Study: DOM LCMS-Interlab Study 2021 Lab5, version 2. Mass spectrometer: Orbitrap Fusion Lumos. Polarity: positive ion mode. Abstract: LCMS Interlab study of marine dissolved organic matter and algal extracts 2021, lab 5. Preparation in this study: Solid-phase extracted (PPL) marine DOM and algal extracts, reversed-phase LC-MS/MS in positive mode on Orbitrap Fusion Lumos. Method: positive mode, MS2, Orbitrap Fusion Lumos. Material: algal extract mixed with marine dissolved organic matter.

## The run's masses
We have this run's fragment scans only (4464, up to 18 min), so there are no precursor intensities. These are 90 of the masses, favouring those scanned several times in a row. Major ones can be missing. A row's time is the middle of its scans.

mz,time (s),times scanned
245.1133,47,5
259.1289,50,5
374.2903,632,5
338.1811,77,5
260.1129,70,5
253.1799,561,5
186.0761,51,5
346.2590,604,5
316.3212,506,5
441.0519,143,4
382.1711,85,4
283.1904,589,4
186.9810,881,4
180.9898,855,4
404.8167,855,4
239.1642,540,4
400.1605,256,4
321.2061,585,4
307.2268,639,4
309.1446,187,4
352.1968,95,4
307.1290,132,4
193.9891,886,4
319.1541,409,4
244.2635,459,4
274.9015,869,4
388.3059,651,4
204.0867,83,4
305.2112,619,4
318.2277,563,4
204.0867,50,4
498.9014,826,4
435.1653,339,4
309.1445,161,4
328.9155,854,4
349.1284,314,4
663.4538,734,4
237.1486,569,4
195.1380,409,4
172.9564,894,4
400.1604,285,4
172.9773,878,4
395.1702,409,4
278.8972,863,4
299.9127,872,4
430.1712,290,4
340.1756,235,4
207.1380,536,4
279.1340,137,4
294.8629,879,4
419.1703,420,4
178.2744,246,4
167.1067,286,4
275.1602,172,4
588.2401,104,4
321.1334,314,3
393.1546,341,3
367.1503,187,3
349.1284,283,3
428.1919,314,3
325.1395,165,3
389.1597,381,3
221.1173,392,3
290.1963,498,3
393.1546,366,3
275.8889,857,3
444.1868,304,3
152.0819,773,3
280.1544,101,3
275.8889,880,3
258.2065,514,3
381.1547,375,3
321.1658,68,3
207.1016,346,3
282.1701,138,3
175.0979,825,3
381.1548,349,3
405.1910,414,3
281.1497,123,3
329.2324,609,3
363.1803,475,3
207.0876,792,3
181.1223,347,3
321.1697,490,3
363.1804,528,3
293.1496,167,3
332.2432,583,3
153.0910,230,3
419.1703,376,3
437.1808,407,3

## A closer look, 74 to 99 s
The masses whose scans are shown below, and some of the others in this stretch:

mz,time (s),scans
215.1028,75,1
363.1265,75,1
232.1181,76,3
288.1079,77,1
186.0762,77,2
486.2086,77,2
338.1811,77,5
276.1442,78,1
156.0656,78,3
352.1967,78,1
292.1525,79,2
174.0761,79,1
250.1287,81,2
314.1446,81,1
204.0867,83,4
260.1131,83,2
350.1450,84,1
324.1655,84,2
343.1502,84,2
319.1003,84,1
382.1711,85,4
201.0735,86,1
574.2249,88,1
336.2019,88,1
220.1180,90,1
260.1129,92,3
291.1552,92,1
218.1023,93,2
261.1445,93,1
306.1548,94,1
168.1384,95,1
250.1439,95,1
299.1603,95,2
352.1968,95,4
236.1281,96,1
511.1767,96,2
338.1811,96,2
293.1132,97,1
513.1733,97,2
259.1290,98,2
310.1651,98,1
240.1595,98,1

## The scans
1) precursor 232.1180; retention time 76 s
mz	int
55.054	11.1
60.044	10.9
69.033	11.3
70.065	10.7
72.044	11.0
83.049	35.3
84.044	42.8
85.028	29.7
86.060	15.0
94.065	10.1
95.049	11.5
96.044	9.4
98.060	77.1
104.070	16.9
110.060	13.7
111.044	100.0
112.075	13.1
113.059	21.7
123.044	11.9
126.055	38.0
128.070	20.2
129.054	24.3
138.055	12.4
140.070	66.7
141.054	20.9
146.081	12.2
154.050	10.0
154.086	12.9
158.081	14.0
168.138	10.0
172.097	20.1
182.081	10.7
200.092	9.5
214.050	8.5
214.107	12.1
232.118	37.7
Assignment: Composition C10H18NO5+; not identified further.
Fragment ions:
- 232.118 C10H18NO5+ precursor
- 214.107 C10H16NO4+ loss of H2O
- 200.092 C9H14NO4+ loss of CH4O
- 182.081 C9H12NO3+
- 172.097 C8H14NO3+ loss of C2H4O2
- 158.081 C7H12NO3+ loss of C3H6O2
- 154.086 C8H12NO2+ loss of C2H6O3
- 154.050 C7H8NO3+
- 146.081 C6H12NO3+ loss of C4H6O2
- 141.054 C7H9O3+ loss of C3H9NO2
- 140.070 C7H10NO2+ loss of C3H8O3
- 138.055 C7H8NO2+
- 129.054 C6H9O3+
- 128.070 C6H10NO2+
- 126.055 C6H8NO2+
- 123.044 C7H7O2+
- 113.059 C6H9O2+
- 112.075 C6H10NO+
- 111.044 C6H7O2+
- 110.060 C6H8NO+
- 104.070 C4H10NO2+
- 98.060 C5H8NO+
- 96.044 C5H6NO+
- 95.049 C6H7O+
- 94.065 C6H8N+
- 86.060 C4H8NO+
- 85.028 C4H5O2+
- 84.044 C4H6NO+
- 83.049 C5H7O+
- 72.044 C3H6NO+
- 70.065 C4H8N+
- 69.033 C4H5O+
- 60.044 C2H6NO+
- 55.054 C4H7+

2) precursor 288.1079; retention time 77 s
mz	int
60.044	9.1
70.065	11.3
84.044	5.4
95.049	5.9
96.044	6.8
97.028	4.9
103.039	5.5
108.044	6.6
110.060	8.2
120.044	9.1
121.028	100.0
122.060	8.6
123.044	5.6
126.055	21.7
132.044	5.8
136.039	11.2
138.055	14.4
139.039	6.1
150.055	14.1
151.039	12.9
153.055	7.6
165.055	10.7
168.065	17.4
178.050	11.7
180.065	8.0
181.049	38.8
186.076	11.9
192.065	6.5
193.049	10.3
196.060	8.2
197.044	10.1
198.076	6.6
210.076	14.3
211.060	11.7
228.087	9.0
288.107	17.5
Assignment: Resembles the [M+H-2H2O]+ spectrum of N-acetylneuraminate (CC(O)=NC1C(O)CC(O)(C(=O)O)OC1C(O)C(O)CO, m/z 274.0921); the precursor differs by +CH2. That gives C12H18NO7+. Probably one more CH2 (methylated form or homolog); the site is not known. The link is tentative.
Fragment ions:
- 288.107 C12H18NO7+ precursor
- 228.087 C10H14NO5+ loss of C2H4O2
- 211.060 C10H11O5+ loss of C2H7NO2
- 210.076 C10H12NO4+ loss of C2H6O3
- 198.076 C9H12NO4+ loss of C3H6O3
- 197.044 C9H9O5+ loss of C3H9NO2
- 196.060 C9H10NO4+ loss of C3H8O3
- 193.049 C10H9O4+
- 192.065 C10H10NO3+
- 186.076 C8H12NO4+
- 181.049 C9H9O4+
- 180.065 C9H10NO3+
- 178.050 C9H8NO3+
- 168.065 C8H10NO3+
- 165.055 C9H9O3+
- 151.039 C8H7O3+
- 150.055 C8H8NO2+
- 139.039 C7H7O3+
- 138.055 C7H8NO2+
- 136.039 C7H6NO2+
- 132.044 C8H6NO+
- 126.055 C6H8NO2+
- 123.044 C7H7O2+
- 122.060 C7H8NO+
- 121.028 C7H5O2+
- 120.044 C7H6NO+
- 110.060 C6H8NO+
- 108.044 C6H6NO+
- 103.039 C4H7O3+
- 97.028 C5H5O2+
- 96.044 C5H6NO+
- 95.049 C6H7O+
- 84.044 C4H6NO+
- 60.044 C2H6NO+

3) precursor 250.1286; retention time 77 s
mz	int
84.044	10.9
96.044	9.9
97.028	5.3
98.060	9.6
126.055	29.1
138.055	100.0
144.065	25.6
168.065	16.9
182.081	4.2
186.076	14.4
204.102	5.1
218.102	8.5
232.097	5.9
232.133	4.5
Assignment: Likely formula C10H19NO6 ([M+H]+, ion C10H20NO6+).
Fragment ions:
- 218.102 C9H16NO5+ loss of CH4O
- 186.076 C8H12NO4+
- 182.081 C9H12NO3+
- 168.065 C8H10NO3+
- 144.065 C6H10NO3+
- 138.055 C7H8NO2+
- 126.055 C6H8NO2+
- 98.060 C5H8NO+
- 97.028 C5H5O2+
- 96.044 C5H6NO+
- 84.044 C4H6NO+

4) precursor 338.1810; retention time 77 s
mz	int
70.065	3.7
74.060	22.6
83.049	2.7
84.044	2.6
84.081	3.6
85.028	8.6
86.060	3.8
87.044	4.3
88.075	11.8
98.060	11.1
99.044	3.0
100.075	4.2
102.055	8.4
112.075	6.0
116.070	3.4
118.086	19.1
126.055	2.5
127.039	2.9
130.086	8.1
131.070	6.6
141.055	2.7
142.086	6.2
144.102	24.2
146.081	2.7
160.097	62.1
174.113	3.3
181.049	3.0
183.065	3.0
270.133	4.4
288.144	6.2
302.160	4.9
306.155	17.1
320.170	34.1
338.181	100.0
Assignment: Likely formula C14H27NO8 ([M+H]+, ion C14H28NO8+).
Fragment ions:
- 338.181 C14H28NO8+ precursor
- 320.170 C14H26NO7+ loss of H2O
- 306.155 C13H24NO7+ loss of CH4O
- 302.160 C14H24NO6+ loss of 2 H2O
- 288.144 C13H22NO6+
- 270.133 C13H20NO5+
- 183.065 C9H11O4+
- 181.049 C9H9O4+
- 174.113 C8H16NO3+
- 160.097 C7H14NO3+
- 146.081 C6H12NO3+
- 144.102 C7H14NO2+
- 142.086 C7H12NO2+
- 141.055 C7H9O3+
- 131.070 C6H11O3+
- 130.086 C6H12NO2+
- 127.039 C6H7O3+
- 126.055 C6H8NO2+
- 118.086 C5H12NO2+
- 116.070 C5H10NO2+
- 112.075 C6H10NO+
- 102.055 C4H8NO2+
- 100.075 C5H10NO+
- 99.044 C5H7O2+
- 98.060 C5H8NO+
- 88.075 C4H10NO+
- 87.044 C4H7O2+
- 86.060 C4H8NO+
- 85.028 C4H5O2+
- 84.081 C5H10N+
- 84.044 C4H6NO+
- 83.049 C5H7O+
- 74.060 C3H8NO+
- 70.065 C4H8N+

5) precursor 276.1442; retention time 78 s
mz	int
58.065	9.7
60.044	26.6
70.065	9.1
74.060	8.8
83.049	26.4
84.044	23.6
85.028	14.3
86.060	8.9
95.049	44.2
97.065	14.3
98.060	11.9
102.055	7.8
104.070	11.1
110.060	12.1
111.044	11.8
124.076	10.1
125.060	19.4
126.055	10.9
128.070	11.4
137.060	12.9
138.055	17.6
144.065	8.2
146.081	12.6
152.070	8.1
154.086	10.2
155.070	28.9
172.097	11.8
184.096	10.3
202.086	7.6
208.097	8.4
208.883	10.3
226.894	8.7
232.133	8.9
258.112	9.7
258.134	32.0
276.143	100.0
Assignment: Composition C12H22NO6+; not identified further.
Fragment ions:
- 276.143 C12H22NO6+ precursor
- 258.134 C12H20NO5+ loss of H2O
- 208.097 C11H14NO3+
- 184.096 C9H14NO3+ loss of C3H8O3
- 172.097 C8H14NO3+
- 155.070 C8H11O3+
- 154.086 C8H12NO2+
- 146.081 C6H12NO3+
- 144.065 C6H10NO3+
- 138.055 C7H8NO2+
- 137.060 C8H9O2+
- 128.070 C6H10NO2+
- 126.055 C6H8NO2+
- 125.060 C7H9O2+
- 124.076 C7H10NO+
- 111.044 C6H7O2+
- 110.060 C6H8NO+
- 104.070 C4H10NO2+
- 102.055 C4H8NO2+
- 98.060 C5H8NO+
- 97.065 C6H9O+
- 95.049 C6H7O+
- 86.060 C4H8NO+
- 85.028 C4H5O2+
- 84.044 C4H6NO+
- 83.049 C5H7O+
- 74.060 C3H8NO+
- 70.065 C4H8N+
- 60.044 C2H6NO+
- 58.065 C3H8N+

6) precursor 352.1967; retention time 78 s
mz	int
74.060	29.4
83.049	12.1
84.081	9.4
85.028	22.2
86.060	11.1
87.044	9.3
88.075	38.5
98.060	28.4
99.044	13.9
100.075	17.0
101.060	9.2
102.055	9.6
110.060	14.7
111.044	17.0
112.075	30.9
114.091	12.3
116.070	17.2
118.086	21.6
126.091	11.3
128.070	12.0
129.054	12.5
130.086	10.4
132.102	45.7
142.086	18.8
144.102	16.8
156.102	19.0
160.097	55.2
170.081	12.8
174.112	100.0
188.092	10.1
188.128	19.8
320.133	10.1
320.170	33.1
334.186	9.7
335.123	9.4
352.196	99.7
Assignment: Composition C15H30NO8+; not identified further.
Fragment ions:
- 352.196 C15H30NO8+ precursor
- 334.186 C15H28NO7+ loss of H2O
- 320.170 C14H26NO7+ loss of CH4O
- 188.128 C9H18NO3+
- 188.092 C8H14NO4+
- 174.112 C8H16NO3+
- 170.081 C8H12NO3+
- 160.097 C7H14NO3+
- 156.102 C8H14NO2+
- 144.102 C7H14NO2+
- 142.086 C7H12NO2+
- 132.102 C6H14NO2+
- 130.086 C6H12NO2+
- 129.054 C6H9O3+
- 128.070 C6H10NO2+
- 126.091 C7H12NO+
- 118.086 C5H12NO2+
- 116.070 C5H10NO2+
- 114.091 C6H12NO+
- 112.075 C6H10NO+
- 111.044 C6H7O2+
- 110.060 C6H8NO+
- 102.055 C4H8NO2+
- 101.060 C5H9O2+
- 100.075 C5H10NO+
- 99.044 C5H7O2+
- 98.060 C5H8NO+
- 88.075 C4H10NO+
- 87.044 C4H7O2+
- 86.060 C4H8NO+
- 85.028 C4H5O2+
- 84.081 C5H10N+
- 83.049 C5H7O+
- 74.060 C3H8NO+

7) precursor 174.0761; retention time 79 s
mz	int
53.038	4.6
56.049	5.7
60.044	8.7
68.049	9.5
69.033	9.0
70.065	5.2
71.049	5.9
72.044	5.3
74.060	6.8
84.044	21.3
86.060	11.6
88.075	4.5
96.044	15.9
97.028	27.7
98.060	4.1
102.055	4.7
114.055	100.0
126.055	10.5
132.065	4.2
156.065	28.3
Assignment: Composition C7H12NO4+; not identified further.
Fragment ions:
- 156.065 C7H10NO3+ loss of H2O
- 132.065 C5H10NO3+ loss of C2H2O
- 126.055 C6H8NO2+ loss of CH4O2
- 114.055 C5H8NO2+ loss of C2H4O2
- 102.055 C4H8NO2+ loss of C3H4O2
- 98.060 C5H8NO+ loss of C2H4O3
- 97.028 C5H5O2+ loss of C2H7NO2
- 96.044 C5H6NO+ loss of C2H6O3
- 88.075 C4H10NO+ loss of C3H2O3
- 86.060 C4H8NO+ loss of C3H4O3
- 84.044 C4H6NO+ loss of C3H6O3
- 74.060 C3H8NO+
- 72.044 C3H6NO+
- 71.049 C4H7O+
- 70.065 C4H8N+
- 69.033 C4H5O+
- 68.049 C4H6N+
- 60.044 C2H6NO+
- 56.049 C3H6N+
- 53.038 C4H5+

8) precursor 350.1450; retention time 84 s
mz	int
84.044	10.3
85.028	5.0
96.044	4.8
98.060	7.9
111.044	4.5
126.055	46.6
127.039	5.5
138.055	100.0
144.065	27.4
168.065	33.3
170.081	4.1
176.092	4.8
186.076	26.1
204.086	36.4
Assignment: Composition C14H24NO9+; not identified further.
Fragment ions:
- 204.086 C8H14NO5+
- 186.076 C8H12NO4+
- 176.092 C7H14NO4+
- 170.081 C8H12NO3+
- 168.065 C8H10NO3+
- 144.065 C6H10NO3+
- 138.055 C7H8NO2+
- 127.039 C6H7O3+
- 126.055 C6H8NO2+
- 111.044 C6H7O2+
- 98.060 C5H8NO+
- 96.044 C5H6NO+
- 85.028 C4H5O2+
- 84.044 C4H6NO+

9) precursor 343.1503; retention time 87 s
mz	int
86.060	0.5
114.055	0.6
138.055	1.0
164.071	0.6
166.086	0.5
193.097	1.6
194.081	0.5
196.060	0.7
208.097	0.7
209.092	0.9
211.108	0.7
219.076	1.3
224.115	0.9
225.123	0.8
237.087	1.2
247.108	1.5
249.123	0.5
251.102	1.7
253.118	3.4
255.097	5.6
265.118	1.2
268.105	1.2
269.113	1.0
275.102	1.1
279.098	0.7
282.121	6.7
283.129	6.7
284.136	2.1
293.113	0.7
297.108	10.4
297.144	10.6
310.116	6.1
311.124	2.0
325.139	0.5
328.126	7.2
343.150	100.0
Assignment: Likely formula C15H22N2O7 ([M+H]+, ion C15H23N2O7+). Likely class: Carboxylic acids and derivatives.
Fragment ions:
- 343.150 C15H23N2O7+ precursor
- 328.126 C14H20N2O7+•
- 325.139 C15H21N2O6+ loss of H2O
- 311.124 C14H19N2O6+ loss of CH4O
- 310.116 C14H18N2O6+•
- 297.144 C14H21N2O5+ loss of CH2O2
- 297.108 C13H17N2O6+ loss of C2H6O
- 293.113 C14H17N2O5+
- 284.136 C13H20N2O5+•
- 283.129 C13H19N2O5+ loss of C2H4O2
- 282.121 C13H18N2O5+•
- 279.098 C13H15N2O5+
- 275.102 C14H15N2O4+
- 269.113 C12H17N2O5+ loss of C3H6O2
- 268.105 C12H16N2O5+•
- 265.118 C13H17N2O4+ loss of C2H6O3
- 255.097 C11H15N2O5+ loss of C4H8O2
- 253.118 C12H17N2O4+ loss of C3H6O3
- 251.102 C12H15N2O4+ loss of C3H8O3
- 249.123 C13H17N2O3+ loss of C2H6O4
- 247.108 C13H15N2O3+
- 237.087 C11H13N2O4+
- 225.123 C11H17N2O3+
- 211.108 C10H15N2O3+
- 209.092 C10H13N2O3+
- 208.097 C11H14NO3+
- 196.060 C9H10NO4+
- 194.081 C10H12NO3+
- 193.097 C10H13N2O2+
- 166.086 C9H12NO2+
- 164.071 C9H10NO2+
- 138.055 C7H8NO2+
- 114.055 C5H8NO2+
- 86.060 C4H8NO+

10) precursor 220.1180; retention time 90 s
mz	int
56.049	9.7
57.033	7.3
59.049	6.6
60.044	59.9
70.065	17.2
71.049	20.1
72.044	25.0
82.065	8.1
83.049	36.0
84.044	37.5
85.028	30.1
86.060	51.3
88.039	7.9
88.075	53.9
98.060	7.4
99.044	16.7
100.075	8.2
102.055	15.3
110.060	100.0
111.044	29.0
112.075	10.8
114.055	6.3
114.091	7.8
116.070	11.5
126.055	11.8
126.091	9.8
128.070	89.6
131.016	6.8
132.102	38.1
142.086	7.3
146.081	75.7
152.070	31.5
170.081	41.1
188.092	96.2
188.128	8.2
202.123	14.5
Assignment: Composition C9H18NO5+; not identified further. Likely class: Organooxygen compounds.
Fragment ions:
- 188.092 C8H14NO4+ loss of CH4O
- 170.081 C8H12NO3+
- 152.070 C8H10NO2+
- 146.081 C6H12NO3+ loss of C3H6O2
- 142.086 C7H12NO2+ loss of C2H6O3
- 132.102 C6H14NO2+ loss of C3H4O3
- 128.070 C6H10NO2+ loss of C3H8O3
- 126.091 C7H12NO+ loss of C2H6O4
- 126.055 C6H8NO2+
- 116.070 C5H10NO2+
- 114.091 C6H12NO+
- 114.055 C5H8NO2+
- 112.075 C6H10NO+
- 111.044 C6H7O2+
- 110.060 C6H8NO+
- 102.055 C4H8NO2+
- 100.075 C5H10NO+
- 99.044 C5H7O2+
- 98.060 C5H8NO+
- 88.075 C4H10NO+
- 88.039 C3H6NO2+
- 86.060 C4H8NO+
- 85.028 C4H5O2+
- 84.044 C4H6NO+
- 83.049 C5H7O+
- 82.065 C5H8N+
- 72.044 C3H6NO+
- 71.049 C4H7O+
- 70.065 C4H8N+
- 60.044 C2H6NO+
- 59.049 C3H7O+
- 57.033 C3H5O+
- 56.049 C3H6N+

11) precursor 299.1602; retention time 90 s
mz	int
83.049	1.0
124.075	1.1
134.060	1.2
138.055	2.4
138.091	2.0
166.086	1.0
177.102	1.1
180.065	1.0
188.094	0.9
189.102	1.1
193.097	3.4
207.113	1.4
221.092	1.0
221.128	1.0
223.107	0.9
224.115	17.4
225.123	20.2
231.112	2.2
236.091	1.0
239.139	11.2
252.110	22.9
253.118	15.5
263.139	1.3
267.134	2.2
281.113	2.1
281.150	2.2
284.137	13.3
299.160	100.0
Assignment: Likely formula C14H22N2O5 ([M+H]+, ion C14H23N2O5+). Likely class: Carboxylic acids and derivatives.
Fragment ions:
- 299.160 C14H23N2O5+ precursor
- 284.137 C13H20N2O5+•
- 281.150 C14H21N2O4+ loss of H2O
- 267.134 C13H19N2O4+ loss of CH4O
- 263.139 C14H19N2O3+ loss of 2 H2O
- 253.118 C12H17N2O4+ loss of C2H6O
- 252.110 C12H16N2O4+•
- 239.139 C12H19N2O3+ loss of C2H4O2
- 236.091 C12H14NO4+
- 231.112 C13H15N2O2+
- 225.123 C11H17N2O3+ loss of C3H6O2
- 224.115 C11H16N2O3+•
- 223.107 C11H15N2O3+ loss of C3H8O2
- 221.128 C12H17N2O2+ loss of C2H6O3
- 221.092 C11H13N2O3+
- 207.113 C11H15N2O2+ loss of C3H8O3
- 193.097 C10H13N2O2+
- 189.102 C11H13N2O+
- 180.065 C9H10NO3+
- 177.102 C10H13N2O+
- 166.086 C9H12NO2+
- 138.091 C8H12NO+
- 138.055 C7H8NO2+
- 134.060 C8H8NO+
- 124.075 C7H10NO+
- 83.049 C5H7O+

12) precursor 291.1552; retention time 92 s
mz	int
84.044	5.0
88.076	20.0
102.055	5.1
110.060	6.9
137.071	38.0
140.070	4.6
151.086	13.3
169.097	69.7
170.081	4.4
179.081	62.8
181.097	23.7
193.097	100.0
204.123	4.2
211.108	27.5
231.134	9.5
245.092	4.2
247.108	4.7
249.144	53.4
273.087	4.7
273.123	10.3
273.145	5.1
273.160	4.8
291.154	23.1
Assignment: Likely formula C12H22N2O6 ([M+H]+, ion C12H23N2O6+).
Fragment ions:
- 291.154 C12H23N2O6+ precursor
- 273.145 C12H21N2O5+ loss of H2O
- 249.144 C10H21N2O5+ loss of C2H2O
- 231.134 C10H19N2O4+ loss of C2H4O2
- 211.108 C10H15N2O3+
- 204.123 C9H18NO4+ loss of C3H5NO2
- 193.097 C10H13N2O2+
- 181.097 C9H13N2O2+
- 179.081 C9H11N2O2+
- 170.081 C8H12NO3+
- 169.097 C8H13N2O2+
- 151.086 C8H11N2O+
- 140.070 C7H10NO2+
- 137.071 C7H9N2O+
- 110.060 C6H8NO+
- 102.055 C4H8NO2+
- 88.076 C4H10NO+
- 84.044 C4H6NO+

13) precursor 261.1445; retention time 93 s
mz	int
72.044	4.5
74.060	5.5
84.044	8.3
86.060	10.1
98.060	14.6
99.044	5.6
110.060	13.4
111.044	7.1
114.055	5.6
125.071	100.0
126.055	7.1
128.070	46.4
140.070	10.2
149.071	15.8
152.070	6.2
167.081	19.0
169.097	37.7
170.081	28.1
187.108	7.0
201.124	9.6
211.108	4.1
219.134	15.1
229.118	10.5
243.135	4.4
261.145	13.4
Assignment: Likely formula C11H20N2O5 ([M+H]+, ion C11H21N2O5+).
Fragment ions:
- 261.145 C11H21N2O5+ precursor
- 229.118 C10H17N2O4+ loss of CH4O
- 219.134 C9H19N2O4+ loss of C2H2O
- 211.108 C10H15N2O3+
- 201.124 C9H17N2O3+ loss of C2H4O2
- 187.108 C8H15N2O3+ loss of C3H6O2
- 170.081 C8H12NO3+ loss of C3H9NO2
- 169.097 C8H13N2O2+ loss of C3H8O3
- 167.081 C8H11N2O2+
- 152.070 C8H10NO2+
- 149.071 C8H9N2O+
- 140.070 C7H10NO2+
- 128.070 C6H10NO2+
- 126.055 C6H8NO2+
- 125.071 C6H9N2O+
- 114.055 C5H8NO2+
- 111.044 C6H7O2+
- 110.060 C6H8NO+
- 99.044 C5H7O2+
- 98.060 C5H8NO+
- 86.060 C4H8NO+
- 84.044 C4H6NO+
- 74.060 C3H8NO+
- 72.044 C3H6NO+

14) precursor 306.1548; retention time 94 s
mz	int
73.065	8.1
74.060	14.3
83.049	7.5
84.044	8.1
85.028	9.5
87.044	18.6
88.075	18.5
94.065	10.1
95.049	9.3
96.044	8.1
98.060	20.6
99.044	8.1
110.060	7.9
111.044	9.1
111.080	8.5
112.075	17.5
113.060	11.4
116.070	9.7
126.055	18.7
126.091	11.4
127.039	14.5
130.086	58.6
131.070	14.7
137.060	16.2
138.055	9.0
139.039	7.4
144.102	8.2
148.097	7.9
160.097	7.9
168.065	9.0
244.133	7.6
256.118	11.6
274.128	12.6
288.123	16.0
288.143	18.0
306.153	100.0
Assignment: Composition C13H24NO7+; not identified further.
Fragment ions:
- 306.153 C13H24NO7+ precursor
- 288.143 C13H22NO6+ loss of H2O
- 274.128 C12H20NO6+ loss of CH4O
- 256.118 C12H18NO5+
- 168.065 C8H10NO3+
- 160.097 C7H14NO3+
- 148.097 C6H14NO3+
- 144.102 C7H14NO2+
- 139.039 C7H7O3+
- 138.055 C7H8NO2+
- 137.060 C8H9O2+
- 131.070 C6H11O3+
- 130.086 C6H12NO2+
- 127.039 C6H7O3+
- 126.091 C7H12NO+
- 126.055 C6H8NO2+
- 116.070 C5H10NO2+
- 113.060 C6H9O2+
- 112.075 C6H10NO+
- 111.080 C7H11O+
- 111.044 C6H7O2+
- 110.060 C6H8NO+
- 99.044 C5H7O2+
- 98.060 C5H8NO+
- 96.044 C5H6NO+
- 95.049 C6H7O+
- 94.065 C6H8N+
- 88.075 C4H10NO+
- 87.044 C4H7O2+
- 85.028 C4H5O2+
- 84.044 C4H6NO+
- 83.049 C5H7O+
- 74.060 C3H8NO+
- 73.065 C4H9O+

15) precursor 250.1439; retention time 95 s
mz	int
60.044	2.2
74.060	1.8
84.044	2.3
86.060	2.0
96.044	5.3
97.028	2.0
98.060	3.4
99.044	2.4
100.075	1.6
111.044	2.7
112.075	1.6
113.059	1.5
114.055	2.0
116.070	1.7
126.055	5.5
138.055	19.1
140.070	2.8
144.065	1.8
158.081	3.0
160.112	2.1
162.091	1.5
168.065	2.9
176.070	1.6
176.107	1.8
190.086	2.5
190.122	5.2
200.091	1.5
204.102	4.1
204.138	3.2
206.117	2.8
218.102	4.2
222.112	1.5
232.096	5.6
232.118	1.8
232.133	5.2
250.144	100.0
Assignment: Composition C14H20NO3+; not identified further.
Fragment ions:
- 250.144 C14H20NO3+ precursor
- 232.133 C14H18NO2+ loss of H2O
- 222.112 C12H16NO3+ loss of C2H4
- 206.117 C12H16NO2+ loss of C2H4O
- 204.138 C13H18NO+ loss of CH2O2
- 204.102 C12H14NO2+ loss of C2H6O
- 190.122 C12H16NO+ loss of C2H4O2
- 190.086 C11H12NO2+ loss of C3H8O
- 176.107 C11H14NO+ loss of C3H6O2
- 176.070 C10H10NO2+ loss of C4H10O
- 168.065 C8H10NO3+ loss of C6H10
- 162.091 C10H12NO+ loss of C4H8O2
- 160.112 C11H14N+ loss of C3H6O3
- 158.081 C7H12NO3+ loss of C7H8
- 144.065 C6H10NO3+
- 140.070 C7H10NO2+
- 138.055 C7H8NO2+
- 126.055 C6H8NO2+
- 116.070 C5H10NO2+
- 114.055 C5H8NO2+
- 113.059 C6H9O2+
- 112.075 C6H10NO+
- 111.044 C6H7O2+
- 100.075 C5H10NO+
- 99.044 C5H7O2+
- 98.060 C5H8NO+
- 97.028 C5H5O2+
- 96.044 C5H6NO+
- 86.060 C4H8NO+
- 84.044 C4H6NO+
- 74.060 C3H8NO+
- 60.044 C2H6NO+

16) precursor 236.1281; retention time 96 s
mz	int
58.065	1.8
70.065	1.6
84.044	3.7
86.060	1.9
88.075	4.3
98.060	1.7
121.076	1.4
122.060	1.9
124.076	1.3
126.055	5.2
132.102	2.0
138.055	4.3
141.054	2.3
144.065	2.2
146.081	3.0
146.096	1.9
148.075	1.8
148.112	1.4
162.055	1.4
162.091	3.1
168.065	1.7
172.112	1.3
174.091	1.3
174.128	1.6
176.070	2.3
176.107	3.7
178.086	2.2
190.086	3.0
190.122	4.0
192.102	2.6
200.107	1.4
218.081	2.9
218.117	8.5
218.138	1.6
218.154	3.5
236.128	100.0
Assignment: Composition C13H18NO3+; not identified further.
Fragment ions:
- 236.128 C13H18NO3+ precursor
- 218.117 C13H16NO2+ loss of H2O
- 200.107 C13H14NO+ loss of 2 H2O
- 192.102 C11H14NO2+ loss of C2H4O
- 190.122 C12H16NO+ loss of CH2O2
- 190.086 C11H12NO2+ loss of C2H6O
- 178.086 C10H12NO2+ loss of C3H6O
- 176.107 C11H14NO+ loss of C2H4O2
- 176.070 C10H10NO2+ loss of C3H8O
- 174.128 C12H16N+ loss of CH2O3
- 174.091 C11H12NO+ loss of C2H6O2
- 172.112 C12H14N+ loss of CH2O2 + H2O
- 168.065 C8H10NO3+ loss of C5H8
- 162.091 C10H12NO+ loss of C3H6O2
- 162.055 C9H8NO2+ loss of C4H10O
- 148.112 C10H14N+ loss of C3H4O3
- 148.075 C9H10NO+ loss of C4H8O2
- 146.096 C10H12N+ loss of C3H6O3
- 146.081 C6H12NO3+ loss of C7H6
- 144.065 C6H10NO3+ loss of C7H8
- 141.054 C7H9O3+ loss of C6H9N
- 138.055 C7H8NO2+ loss of C6H10O
- 132.102 C6H14NO2+
- 126.055 C6H8NO2+
- 124.076 C7H10NO+
- 122.060 C7H8NO+
- 98.060 C5H8NO+
- 88.075 C4H10NO+
- 86.060 C4H8NO+
- 84.044 C4H6NO+
- 70.065 C4H8N+
- 58.065 C3H8N+

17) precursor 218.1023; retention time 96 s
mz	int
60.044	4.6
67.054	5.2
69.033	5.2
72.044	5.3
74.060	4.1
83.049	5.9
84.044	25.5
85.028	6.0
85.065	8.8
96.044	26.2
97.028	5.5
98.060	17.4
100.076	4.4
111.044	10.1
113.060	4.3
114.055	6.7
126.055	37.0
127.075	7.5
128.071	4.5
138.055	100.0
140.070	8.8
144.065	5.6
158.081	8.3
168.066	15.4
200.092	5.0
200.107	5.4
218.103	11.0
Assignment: Composition C9H16NO5+; not identified further. Likely class: Organooxygen compounds.
Fragment ions:
- 218.103 C9H16NO5+ precursor
- 200.092 C9H14NO4+ loss of H2O
- 168.066 C8H10NO3+
- 158.081 C7H12NO3+ loss of C2H4O2
- 144.065 C6H10NO3+ loss of C3H6O2
- 140.070 C7H10NO2+ loss of C2H6O3
- 138.055 C7H8NO2+
- 128.071 C6H10NO2+ loss of C3H6O3
- 127.075 C7H11O2+ loss of C2H5NO3
- 126.055 C6H8NO2+ loss of C3H8O3
- 114.055 C5H8NO2+
- 113.060 C6H9O2+
- 111.044 C6H7O2+
- 100.076 C5H10NO+
- 98.060 C5H8NO+
- 97.028 C5H5O2+
- 96.044 C5H6NO+
- 85.065 C5H9O+
- 85.028 C4H5O2+
- 84.044 C4H6NO+
- 83.049 C5H7O+
- 74.060 C3H8NO+
- 72.044 C3H6NO+
- 69.033 C4H5O+
- 67.054 C5H7+
- 60.044 C2H6NO+

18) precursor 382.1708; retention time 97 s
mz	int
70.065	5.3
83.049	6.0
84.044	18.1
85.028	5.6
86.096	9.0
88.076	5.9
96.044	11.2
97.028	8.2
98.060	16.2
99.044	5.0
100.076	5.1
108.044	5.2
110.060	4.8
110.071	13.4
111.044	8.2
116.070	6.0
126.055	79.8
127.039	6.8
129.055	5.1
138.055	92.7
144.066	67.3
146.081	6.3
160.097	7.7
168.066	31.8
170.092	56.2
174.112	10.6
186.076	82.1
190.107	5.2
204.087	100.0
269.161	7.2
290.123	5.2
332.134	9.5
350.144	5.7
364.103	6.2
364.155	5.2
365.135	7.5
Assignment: Likely formula C15H27NO10 ([M+H]+, ion C15H28NO10+).
Fragment ions:
- 350.144 C14H24NO9+ loss of CH4O
- 332.134 C14H22NO8+
- 290.123 C12H20NO7+ loss of C3H8O3
- 204.087 C8H14NO5+
- 190.107 C8H16NO4+
- 186.076 C8H12NO4+
- 174.112 C8H16NO3+
- 168.066 C8H10NO3+
- 160.097 C7H14NO3+
- 146.081 C6H12NO3+
- 144.066 C6H10NO3+
- 138.055 C7H8NO2+
- 129.055 C6H9O3+
- 127.039 C6H7O3+
- 126.055 C6H8NO2+
- 116.070 C5H10NO2+
- 111.044 C6H7O2+
- 110.060 C6H8NO+
- 108.044 C6H6NO+
- 100.076 C5H10NO+
- 99.044 C5H7O2+
- 98.060 C5H8NO+
- 97.028 C5H5O2+
- 96.044 C5H6NO+
- 88.076 C4H10NO+
- 86.096 C5H12N+
- 85.028 C4H5O2+
- 84.044 C4H6NO+
- 83.049 C5H7O+
- 70.065 C4H8N+

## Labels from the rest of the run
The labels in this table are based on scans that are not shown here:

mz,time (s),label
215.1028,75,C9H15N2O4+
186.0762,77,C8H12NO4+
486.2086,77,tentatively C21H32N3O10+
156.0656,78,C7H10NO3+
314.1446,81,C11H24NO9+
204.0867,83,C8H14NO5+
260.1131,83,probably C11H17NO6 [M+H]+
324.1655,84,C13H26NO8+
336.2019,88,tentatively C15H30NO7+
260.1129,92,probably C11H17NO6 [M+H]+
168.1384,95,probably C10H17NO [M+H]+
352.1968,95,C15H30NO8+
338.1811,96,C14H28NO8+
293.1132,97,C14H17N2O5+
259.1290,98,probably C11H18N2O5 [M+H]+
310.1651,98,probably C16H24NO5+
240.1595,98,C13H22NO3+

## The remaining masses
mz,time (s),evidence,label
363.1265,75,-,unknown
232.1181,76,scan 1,C10H18NO5+
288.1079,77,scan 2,C12H18NO7+
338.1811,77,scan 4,probably C14H27NO8 [M+H]+
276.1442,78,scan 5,C12H22NO6+
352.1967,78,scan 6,C15H30NO8+
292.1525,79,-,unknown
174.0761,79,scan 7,C7H12NO4+
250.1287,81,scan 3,probably C10H19NO6 [M+H]+
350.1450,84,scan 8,C14H24NO9+
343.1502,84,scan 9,probably C15H22N2O7 [M+H]+
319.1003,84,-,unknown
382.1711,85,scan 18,probably C15H27NO10 [M+H]+
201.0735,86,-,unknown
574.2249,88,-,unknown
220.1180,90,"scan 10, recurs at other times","C9H18NO5+ (perhaps background, or a peak's tail)"
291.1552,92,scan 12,probably C12H22N2O6 [M+H]+
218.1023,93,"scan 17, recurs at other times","C9H16NO5+ (perhaps background, or a peak's tail)"
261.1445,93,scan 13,probably C11H20N2O5 [M+H]+
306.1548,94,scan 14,C13H24NO7+
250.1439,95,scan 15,C14H20NO3+
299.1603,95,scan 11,probably C14H22N2O5 [M+H]+
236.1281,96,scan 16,C13H18NO3+
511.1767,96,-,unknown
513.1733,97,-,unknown